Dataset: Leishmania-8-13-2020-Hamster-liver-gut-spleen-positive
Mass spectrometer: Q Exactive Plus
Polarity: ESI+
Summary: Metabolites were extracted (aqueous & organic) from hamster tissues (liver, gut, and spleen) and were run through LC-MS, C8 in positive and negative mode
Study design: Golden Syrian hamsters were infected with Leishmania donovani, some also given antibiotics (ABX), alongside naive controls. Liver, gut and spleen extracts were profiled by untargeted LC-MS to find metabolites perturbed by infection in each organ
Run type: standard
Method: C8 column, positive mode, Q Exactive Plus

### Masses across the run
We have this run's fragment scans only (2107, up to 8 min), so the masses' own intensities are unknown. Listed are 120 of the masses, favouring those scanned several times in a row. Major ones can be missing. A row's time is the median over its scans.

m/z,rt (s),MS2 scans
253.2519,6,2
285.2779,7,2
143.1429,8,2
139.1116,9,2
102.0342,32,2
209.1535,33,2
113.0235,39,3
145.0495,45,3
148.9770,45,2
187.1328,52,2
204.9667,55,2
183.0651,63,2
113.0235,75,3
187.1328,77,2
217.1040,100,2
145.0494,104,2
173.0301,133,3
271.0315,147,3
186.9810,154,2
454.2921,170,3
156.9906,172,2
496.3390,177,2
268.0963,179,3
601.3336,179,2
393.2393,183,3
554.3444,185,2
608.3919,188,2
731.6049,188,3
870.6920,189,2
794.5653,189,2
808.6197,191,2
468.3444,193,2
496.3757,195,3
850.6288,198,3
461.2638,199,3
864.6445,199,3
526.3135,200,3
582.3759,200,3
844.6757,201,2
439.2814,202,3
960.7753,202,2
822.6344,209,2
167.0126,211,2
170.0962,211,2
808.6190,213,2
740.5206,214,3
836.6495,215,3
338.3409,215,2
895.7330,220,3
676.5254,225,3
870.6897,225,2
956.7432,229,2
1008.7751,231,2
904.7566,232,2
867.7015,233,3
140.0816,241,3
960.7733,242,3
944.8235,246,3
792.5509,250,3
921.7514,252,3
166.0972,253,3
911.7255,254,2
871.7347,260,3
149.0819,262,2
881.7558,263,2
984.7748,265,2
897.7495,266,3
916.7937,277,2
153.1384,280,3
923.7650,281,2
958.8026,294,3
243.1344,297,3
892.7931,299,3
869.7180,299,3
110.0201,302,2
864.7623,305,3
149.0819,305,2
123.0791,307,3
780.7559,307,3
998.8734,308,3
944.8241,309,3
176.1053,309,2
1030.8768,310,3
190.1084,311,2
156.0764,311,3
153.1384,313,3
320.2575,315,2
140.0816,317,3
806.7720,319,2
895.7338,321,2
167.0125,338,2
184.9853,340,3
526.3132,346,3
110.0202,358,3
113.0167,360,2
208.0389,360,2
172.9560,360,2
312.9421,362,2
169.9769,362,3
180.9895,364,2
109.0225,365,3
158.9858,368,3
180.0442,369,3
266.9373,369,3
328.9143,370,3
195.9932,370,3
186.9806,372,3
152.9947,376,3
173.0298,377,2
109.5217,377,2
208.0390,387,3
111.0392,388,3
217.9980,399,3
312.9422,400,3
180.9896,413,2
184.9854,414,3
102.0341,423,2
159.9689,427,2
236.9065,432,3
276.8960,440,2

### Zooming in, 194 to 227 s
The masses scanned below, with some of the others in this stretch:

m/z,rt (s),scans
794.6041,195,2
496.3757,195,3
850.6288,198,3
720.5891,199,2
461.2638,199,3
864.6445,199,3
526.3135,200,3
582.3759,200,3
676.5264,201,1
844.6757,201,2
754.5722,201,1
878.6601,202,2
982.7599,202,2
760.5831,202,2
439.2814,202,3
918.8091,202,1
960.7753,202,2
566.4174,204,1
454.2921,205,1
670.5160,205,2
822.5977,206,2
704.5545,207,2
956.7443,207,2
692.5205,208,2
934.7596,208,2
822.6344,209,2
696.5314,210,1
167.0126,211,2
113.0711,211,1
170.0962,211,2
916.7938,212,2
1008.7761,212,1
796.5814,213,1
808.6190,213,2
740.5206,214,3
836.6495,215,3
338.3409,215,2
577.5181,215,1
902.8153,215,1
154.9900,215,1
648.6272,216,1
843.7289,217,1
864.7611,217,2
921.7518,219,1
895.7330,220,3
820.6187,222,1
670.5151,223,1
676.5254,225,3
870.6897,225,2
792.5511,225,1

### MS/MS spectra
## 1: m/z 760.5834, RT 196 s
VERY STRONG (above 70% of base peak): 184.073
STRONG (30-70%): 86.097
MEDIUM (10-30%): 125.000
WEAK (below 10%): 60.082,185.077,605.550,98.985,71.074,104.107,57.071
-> Fragments are those of a phosphatidylcholine. Mass fits PC 34:1, C42H82NO8P, as [M+H]+. Sum composition; the individual chains are not resolved.
Fragment ions: 184.073 C5H15NO4P+ | 125.000 C2H6O4P+ | 86.097 C5H12N+ | 60.082 C3H10N+

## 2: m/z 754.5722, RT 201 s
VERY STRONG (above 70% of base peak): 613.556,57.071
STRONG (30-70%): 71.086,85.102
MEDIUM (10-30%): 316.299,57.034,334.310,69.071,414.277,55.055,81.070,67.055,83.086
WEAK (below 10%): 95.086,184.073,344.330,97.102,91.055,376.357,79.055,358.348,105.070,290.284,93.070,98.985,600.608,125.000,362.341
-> Best ion formula, uncertain: C43H81NO7P+. Likely class: Glycerophospholipids.
Fragment ions: 613.556 C41H73O3+ | 600.608 C41H78NO+ | 414.277 C22H41NO4P+ | 358.348 C25H44N+ | 290.284 C20H36N+ | 184.073 C5H15NO4P+ | 125.000 C2H6O4P+ | 105.070 C8H9+ | 98.985 H4O4P+ | 97.102 C7H13+ | 95.086 C7H11+ | 93.070 C7H9+ | 91.055 C7H7+ | 85.102 C6H13+ | 83.086 C6H11+ | 81.070 C6H9+ | 79.055 C6H7+ | 71.086 C5H11+ | 69.071 C5H9+ | 67.055 C5H7+ | 57.071 C4H9+ | 57.034 C3H5O+ | 55.055 C4H7+

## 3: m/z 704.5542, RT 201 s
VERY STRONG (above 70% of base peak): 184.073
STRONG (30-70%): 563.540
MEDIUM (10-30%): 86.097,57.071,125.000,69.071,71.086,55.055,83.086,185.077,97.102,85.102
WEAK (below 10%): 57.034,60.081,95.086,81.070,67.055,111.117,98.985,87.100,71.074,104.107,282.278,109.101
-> Ion formula C39H79NO7P+; adduct and structure open. Likely class: Glycerophospholipids.
Fragment ions: 563.540 C37H71O3+ | 184.073 C5H15NO4P+ | 125.000 C2H6O4P+ | 111.117 C8H15+ | 97.102 C7H13+ | 95.086 C7H11+ | 86.097 C5H12N+ | 85.102 C6H13+ | 83.086 C6H11+ | 81.070 C6H9+ | 71.086 C5H11+ | 69.071 C5H9+ | 67.055 C5H7+ | 60.081 C3H10N+ | 57.071 C4H9+ | 57.034 C3H5O+ | 55.055 C4H7+

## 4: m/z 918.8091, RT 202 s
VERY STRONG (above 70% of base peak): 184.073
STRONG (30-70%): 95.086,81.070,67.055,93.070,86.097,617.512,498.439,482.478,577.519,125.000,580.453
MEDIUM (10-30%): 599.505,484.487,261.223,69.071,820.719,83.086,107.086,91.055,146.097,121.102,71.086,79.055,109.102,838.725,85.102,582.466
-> By mass alone: 146.097 C10H12N+, 121.102 C9H13+, 109.102 C8H13+, 107.086 C8H11+, 95.086 C7H11+, 93.070 C7H9+, 91.055 C7H7+, 86.097 C5H12N+, 85.102 C6H13+, 83.086 C6H11+, 81.070 C6H9+, 79.055 C6H7+, 71.086 C5H11+, 69.071 C5H9+, 67.055 C5H7+. Possible markers: 91.055 (benzyl or tropylium).

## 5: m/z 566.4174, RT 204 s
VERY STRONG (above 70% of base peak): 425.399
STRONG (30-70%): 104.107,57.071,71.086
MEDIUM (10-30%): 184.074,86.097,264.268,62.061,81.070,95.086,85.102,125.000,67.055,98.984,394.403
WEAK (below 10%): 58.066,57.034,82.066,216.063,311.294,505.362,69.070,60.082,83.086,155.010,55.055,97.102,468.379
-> Ion formula C29H61NO7P+; adduct and structure open. Likely class: Glycerophospholipids.
Fragment ions: 425.399 C27H53O3+ | 311.294 C20H39O2+ | 264.268 C18H34N+ | 184.074 C5H15NO4P+ | 155.010 C3H8O5P+ | 125.000 C2H6O4P+ | 104.107 C5H14NO+ | 98.984 H4O4P+ | 97.102 C7H13+ | 95.086 C7H11+ | 86.097 C5H12N+ | 85.102 C6H13+ | 83.086 C6H11+ | 82.066 C5H8N+ | 81.070 C6H9+ | 71.086 C5H11+ | 69.070 C5H9+ | 67.055 C5H7+ | 62.061 C2H8NO+ | 60.082 C3H10N+ | 58.066 C3H8N+ | 57.071 C4H9+ | 57.034 C3H5O+ | 55.055 C4H7+

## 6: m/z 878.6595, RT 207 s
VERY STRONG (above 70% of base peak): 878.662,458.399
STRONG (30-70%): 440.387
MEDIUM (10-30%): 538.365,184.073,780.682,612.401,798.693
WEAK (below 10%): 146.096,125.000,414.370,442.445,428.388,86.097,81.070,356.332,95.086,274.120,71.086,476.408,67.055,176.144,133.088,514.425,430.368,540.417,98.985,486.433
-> By mass alone: 146.096 C10H12N+, 95.086 C7H11+, 86.097 C5H12N+, 81.070 C6H9+, 71.086 C5H11+, 67.055 C5H7+.

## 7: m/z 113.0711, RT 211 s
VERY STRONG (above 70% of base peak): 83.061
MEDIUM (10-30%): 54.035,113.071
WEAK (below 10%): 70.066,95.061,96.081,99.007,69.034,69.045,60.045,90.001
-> Ion formula C5H9N2O+; adduct and structure open.
Structure candidates for C5H8N2O [M+H]+, most likely first: 2H-pyrimidin-1-ylmethanol, OCN1C=CC=NC1 0.24 | N#CCCN1COC1 (in silico) 0.03 | none of these 0.73
Fragment ions: 113.071 precursor | 83.061 C4H7N2+ (CH2O lost) | 54.035 C3H4N+ (C2H5NO lost)

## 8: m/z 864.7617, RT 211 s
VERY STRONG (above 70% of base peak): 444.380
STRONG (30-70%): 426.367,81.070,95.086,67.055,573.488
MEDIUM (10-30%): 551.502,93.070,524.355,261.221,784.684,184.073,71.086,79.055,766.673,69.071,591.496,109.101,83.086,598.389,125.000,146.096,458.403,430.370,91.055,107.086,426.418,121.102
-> Best ion formula, uncertain: C53H102NO7+.
Fragment ions: 784.684 C50H90NO5+ | 766.673 C50H88NO4+ | 430.370 C28H48NO2+ | 261.221 C18H29O+ | 121.102 C9H13+ | 109.101 C8H13+ | 107.086 C8H11+ | 95.086 C7H11+ | 93.070 C7H9+ | 91.055 C7H7+ | 83.086 C6H11+ | 81.070 C6H9+ | 79.055 C6H7+ | 71.086 C5H11+ | 69.071 C5H9+ | 67.055 C5H7+

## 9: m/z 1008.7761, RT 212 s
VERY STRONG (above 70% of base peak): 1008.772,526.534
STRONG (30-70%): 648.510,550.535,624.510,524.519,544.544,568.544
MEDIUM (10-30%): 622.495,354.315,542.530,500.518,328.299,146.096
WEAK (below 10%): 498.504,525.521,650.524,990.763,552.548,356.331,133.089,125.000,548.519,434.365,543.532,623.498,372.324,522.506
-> By mass alone: 146.096 C10H12N+.

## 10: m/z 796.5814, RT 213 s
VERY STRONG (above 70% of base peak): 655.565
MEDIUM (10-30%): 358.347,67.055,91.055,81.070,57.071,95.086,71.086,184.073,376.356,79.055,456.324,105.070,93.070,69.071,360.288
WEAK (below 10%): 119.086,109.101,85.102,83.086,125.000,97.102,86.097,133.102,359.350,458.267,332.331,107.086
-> Best ion formula, uncertain: C45H83NO8P+. Likely class: Glycerophospholipids.
Fragment ions: 655.565 C43H75O4+ | 458.267 C23H41NO6P+ | 456.324 C25H47NO4P+ | 358.347 C25H44N+ | 332.331 C23H42N+ | 184.073 C5H15NO4P+ | 133.102 C10H13+ | 125.000 C2H6O4P+ | 119.086 C9H11+ | 109.101 C8H13+ | 107.086 C8H11+ | 105.070 C8H9+ | 97.102 C7H13+ | 95.086 C7H11+ | 93.070 C7H9+ | 91.055 C7H7+ | 86.097 C5H12N+ | 85.102 C6H13+ | 83.086 C6H11+ | 81.070 C6H9+ | 79.055 C6H7+ | 71.086 C5H11+ | 69.071 C5H9+ | 67.055 C5H7+ | 57.071 C4H9+

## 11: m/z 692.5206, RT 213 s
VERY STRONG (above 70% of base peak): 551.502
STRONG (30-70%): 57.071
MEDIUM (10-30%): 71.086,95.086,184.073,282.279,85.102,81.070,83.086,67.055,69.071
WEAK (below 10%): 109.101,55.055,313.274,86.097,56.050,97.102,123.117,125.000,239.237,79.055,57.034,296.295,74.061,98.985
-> Ion formula C37H75NO8P+; adduct and structure open. Likely class: Glycerophospholipids.
Fragment ions: 313.274 C19H37O3+ | 282.279 C18H36NO+ | 184.073 C5H15NO4P+ | 123.117 C9H15+ | 109.101 C8H13+ | 97.102 C7H13+ | 95.086 C7H11+ | 86.097 C5H12N+ | 85.102 C6H13+ | 83.086 C6H11+ | 81.070 C6H9+ | 71.086 C5H11+ | 69.071 C5H9+ | 67.055 C5H7+ | 57.071 C4H9+ | 56.050 C3H6N+ | 55.055 C4H7+

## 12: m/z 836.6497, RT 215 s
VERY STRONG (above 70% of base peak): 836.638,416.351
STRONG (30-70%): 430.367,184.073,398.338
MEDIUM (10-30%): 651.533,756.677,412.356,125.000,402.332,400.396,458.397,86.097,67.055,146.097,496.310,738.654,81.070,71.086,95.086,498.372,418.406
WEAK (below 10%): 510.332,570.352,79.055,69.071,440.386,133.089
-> By mass alone: 146.097 C10H12N+, 95.086 C7H11+, 86.097 C5H12N+, 81.070 C6H9+, 79.055 C6H7+, 71.086 C5H11+, 69.071 C5H9+, 67.055 C5H7+.

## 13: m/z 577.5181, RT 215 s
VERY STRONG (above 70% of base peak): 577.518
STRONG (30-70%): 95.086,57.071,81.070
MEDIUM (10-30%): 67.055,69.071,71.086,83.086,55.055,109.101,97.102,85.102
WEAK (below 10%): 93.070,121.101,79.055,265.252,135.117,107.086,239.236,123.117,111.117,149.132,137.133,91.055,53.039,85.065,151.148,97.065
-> Ion formula C37H69O4+; adduct and structure open. Likely class: Glycerolipids.
Fragment ions: 577.518 precursor | 149.132 C11H17+ | 137.133 C10H17+ | 135.117 C10H15+ | 123.117 C9H15+ | 121.101 C9H13+ | 111.117 C8H15+ | 109.101 C8H13+ | 107.086 C8H11+ | 97.102 C7H13+ | 95.086 C7H11+ | 93.070 C7H9+ | 91.055 C7H7+ | 85.102 C6H13+ | 85.065 C5H9O+ | 83.086 C6H11+ | 81.070 C6H9+ | 79.055 C6H7+ | 71.086 C5H11+ | 69.071 C5H9+ | 67.055 C5H7+ | 57.071 C4H9+ | 55.055 C4H7+ | 53.039 C4H5+

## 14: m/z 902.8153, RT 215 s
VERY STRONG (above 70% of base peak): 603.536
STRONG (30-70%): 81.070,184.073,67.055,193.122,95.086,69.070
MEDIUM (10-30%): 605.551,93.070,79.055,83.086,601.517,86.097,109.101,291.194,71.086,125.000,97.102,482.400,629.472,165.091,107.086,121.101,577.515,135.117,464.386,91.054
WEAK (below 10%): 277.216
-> The ion is best explained as C57H108NO6+.
Fragment ions: 605.551 C39H73O4+ | 603.536 C39H71O4+ | 482.400 C32H52NO2+ | 464.386 C29H52O4+• | 193.122 C12H17O2+ | 165.091 C10H13O2+ | 135.117 C10H15+ | 121.101 C9H13+ | 109.101 C8H13+ | 107.086 C8H11+ | 97.102 C7H13+ | 95.086 C7H11+ | 93.070 C7H9+ | 91.054 C7H7+ | 86.097 C5H12N+ | 83.086 C6H11+ | 81.070 C6H9+ | 79.055 C6H7+ | 71.086 C5H11+ | 69.070 C5H9+ | 67.055 C5H7+

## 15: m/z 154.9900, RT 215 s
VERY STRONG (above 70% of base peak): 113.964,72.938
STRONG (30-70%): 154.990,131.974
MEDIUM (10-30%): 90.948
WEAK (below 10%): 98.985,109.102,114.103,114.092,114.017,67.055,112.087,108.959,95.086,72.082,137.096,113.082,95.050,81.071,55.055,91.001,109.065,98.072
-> Reads as inorganic or metal-containing ion.

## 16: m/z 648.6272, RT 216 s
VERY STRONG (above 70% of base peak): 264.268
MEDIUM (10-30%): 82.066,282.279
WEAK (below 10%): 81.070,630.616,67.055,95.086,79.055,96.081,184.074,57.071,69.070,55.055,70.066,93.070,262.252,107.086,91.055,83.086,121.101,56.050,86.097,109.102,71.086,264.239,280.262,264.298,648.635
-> Level 3: Cer 18:1;O2/24:1 | C42H81NO3 | [M+H]+. Double-bond positions are not determined.
Fragment ions: 648.635 precursor | 264.268 C18H34N+ | 96.081 C6H10N+ | 95.086 C7H11+ | 93.070 C7H9+ | 82.066 C5H8N+ | 81.070 C6H9+ | 79.055 C6H7+ | 70.066 C4H8N+ | 69.070 C5H9+ | 67.055 C5H7+ | 57.071 C4H9+ | 55.055 C4H7+

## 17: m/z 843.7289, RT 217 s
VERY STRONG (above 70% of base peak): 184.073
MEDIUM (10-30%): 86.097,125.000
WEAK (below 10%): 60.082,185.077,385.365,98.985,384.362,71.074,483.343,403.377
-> Lipid: SM 44:1;O2 (C49H99N2O6P, [M+H]+).
Fragment ions: 184.073 C5H15NO4P+ | 125.000 C2H6O4P+ | 86.097 C5H12N+ | 60.082 C3H10N+

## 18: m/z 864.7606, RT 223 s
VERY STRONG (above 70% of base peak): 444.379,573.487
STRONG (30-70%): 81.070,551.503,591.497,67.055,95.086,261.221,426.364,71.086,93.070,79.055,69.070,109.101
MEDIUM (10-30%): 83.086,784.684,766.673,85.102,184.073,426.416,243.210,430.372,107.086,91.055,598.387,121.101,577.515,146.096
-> Best ion formula, uncertain: C53H102NO7+.
Fragment ions: 784.684 C50H90NO5+ | 766.673 C50H88NO4+ | 551.503 C35H67O4+ | 261.221 C18H29O+ | 243.210 C18H27+ | 121.101 C9H13+ | 109.101 C8H13+ | 107.086 C8H11+ | 95.086 C7H11+ | 93.070 C7H9+ | 91.055 C7H7+ | 85.102 C6H13+ | 83.086 C6H11+ | 81.070 C6H9+ | 79.055 C6H7+ | 71.086 C5H11+ | 69.070 C5H9+ | 67.055 C5H7+

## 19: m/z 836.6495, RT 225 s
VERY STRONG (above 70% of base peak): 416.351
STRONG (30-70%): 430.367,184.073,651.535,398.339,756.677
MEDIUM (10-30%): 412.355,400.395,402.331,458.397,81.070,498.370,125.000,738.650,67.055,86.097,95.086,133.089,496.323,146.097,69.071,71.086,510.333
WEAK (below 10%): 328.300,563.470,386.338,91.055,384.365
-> By mass alone: 146.097 C10H12N+, 95.086 C7H11+, 91.055 C7H7+, 86.097 C5H12N+, 81.070 C6H9+, 71.086 C5H11+, 69.071 C5H9+, 67.055 C5H7+.

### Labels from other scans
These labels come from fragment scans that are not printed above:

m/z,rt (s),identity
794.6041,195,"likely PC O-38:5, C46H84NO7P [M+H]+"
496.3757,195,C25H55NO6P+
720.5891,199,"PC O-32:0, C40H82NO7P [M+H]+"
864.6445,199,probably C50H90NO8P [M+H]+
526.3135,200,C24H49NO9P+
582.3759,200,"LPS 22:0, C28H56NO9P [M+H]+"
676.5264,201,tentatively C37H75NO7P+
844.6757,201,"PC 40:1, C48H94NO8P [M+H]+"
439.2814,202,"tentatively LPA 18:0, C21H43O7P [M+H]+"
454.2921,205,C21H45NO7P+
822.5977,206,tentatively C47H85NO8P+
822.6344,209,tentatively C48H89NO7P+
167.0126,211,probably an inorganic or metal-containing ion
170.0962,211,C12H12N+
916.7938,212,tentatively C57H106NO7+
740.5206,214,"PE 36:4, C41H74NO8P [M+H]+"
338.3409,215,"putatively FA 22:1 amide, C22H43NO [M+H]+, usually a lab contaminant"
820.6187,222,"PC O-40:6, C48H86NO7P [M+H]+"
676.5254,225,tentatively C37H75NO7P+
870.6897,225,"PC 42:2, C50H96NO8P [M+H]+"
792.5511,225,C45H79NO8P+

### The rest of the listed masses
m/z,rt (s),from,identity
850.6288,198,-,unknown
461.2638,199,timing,probably [M+Na]+ of the molecule that gives 439.2814 (tentatively LPA 18:0)
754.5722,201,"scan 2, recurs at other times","tentatively C43H81NO7P+ (perhaps background, or a peak's tail)"
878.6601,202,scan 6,unknown
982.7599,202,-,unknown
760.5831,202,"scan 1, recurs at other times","PC 34:1, C42H82NO8P [M+H]+ (perhaps background, or a peak's tail)"
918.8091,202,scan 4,unknown
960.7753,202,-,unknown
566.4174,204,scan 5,C29H61NO7P+
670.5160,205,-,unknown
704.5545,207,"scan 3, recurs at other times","C39H79NO7P+ (perhaps background, or a peak's tail)"
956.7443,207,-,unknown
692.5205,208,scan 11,C37H75NO8P+
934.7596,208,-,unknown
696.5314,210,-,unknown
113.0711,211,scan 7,C5H9N2O+
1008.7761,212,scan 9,unknown
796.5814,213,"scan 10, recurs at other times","tentatively C45H83NO8P+ (perhaps background, or a peak's tail)"
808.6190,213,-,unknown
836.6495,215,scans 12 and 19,unknown
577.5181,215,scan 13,C37H69O4+
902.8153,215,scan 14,C57H108NO6+
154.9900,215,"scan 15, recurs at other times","probably an inorganic or metal-containing ion (perhaps background, or a peak's tail)"
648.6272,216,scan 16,"Cer 18:1;O2/24:1, C42H81NO3 [M+H]+"
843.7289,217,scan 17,"SM 44:1;O2, C49H99N2O6P [M+H]+"
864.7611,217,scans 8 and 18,tentatively C53H102NO7+
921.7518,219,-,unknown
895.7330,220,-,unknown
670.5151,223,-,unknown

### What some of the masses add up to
- At 202 s, 2 masses probably come from one molecule, tentatively LPA 18:0 (C21H43O7P): 439.2814 [M+H]+ and 461.2638 [M+Na]+.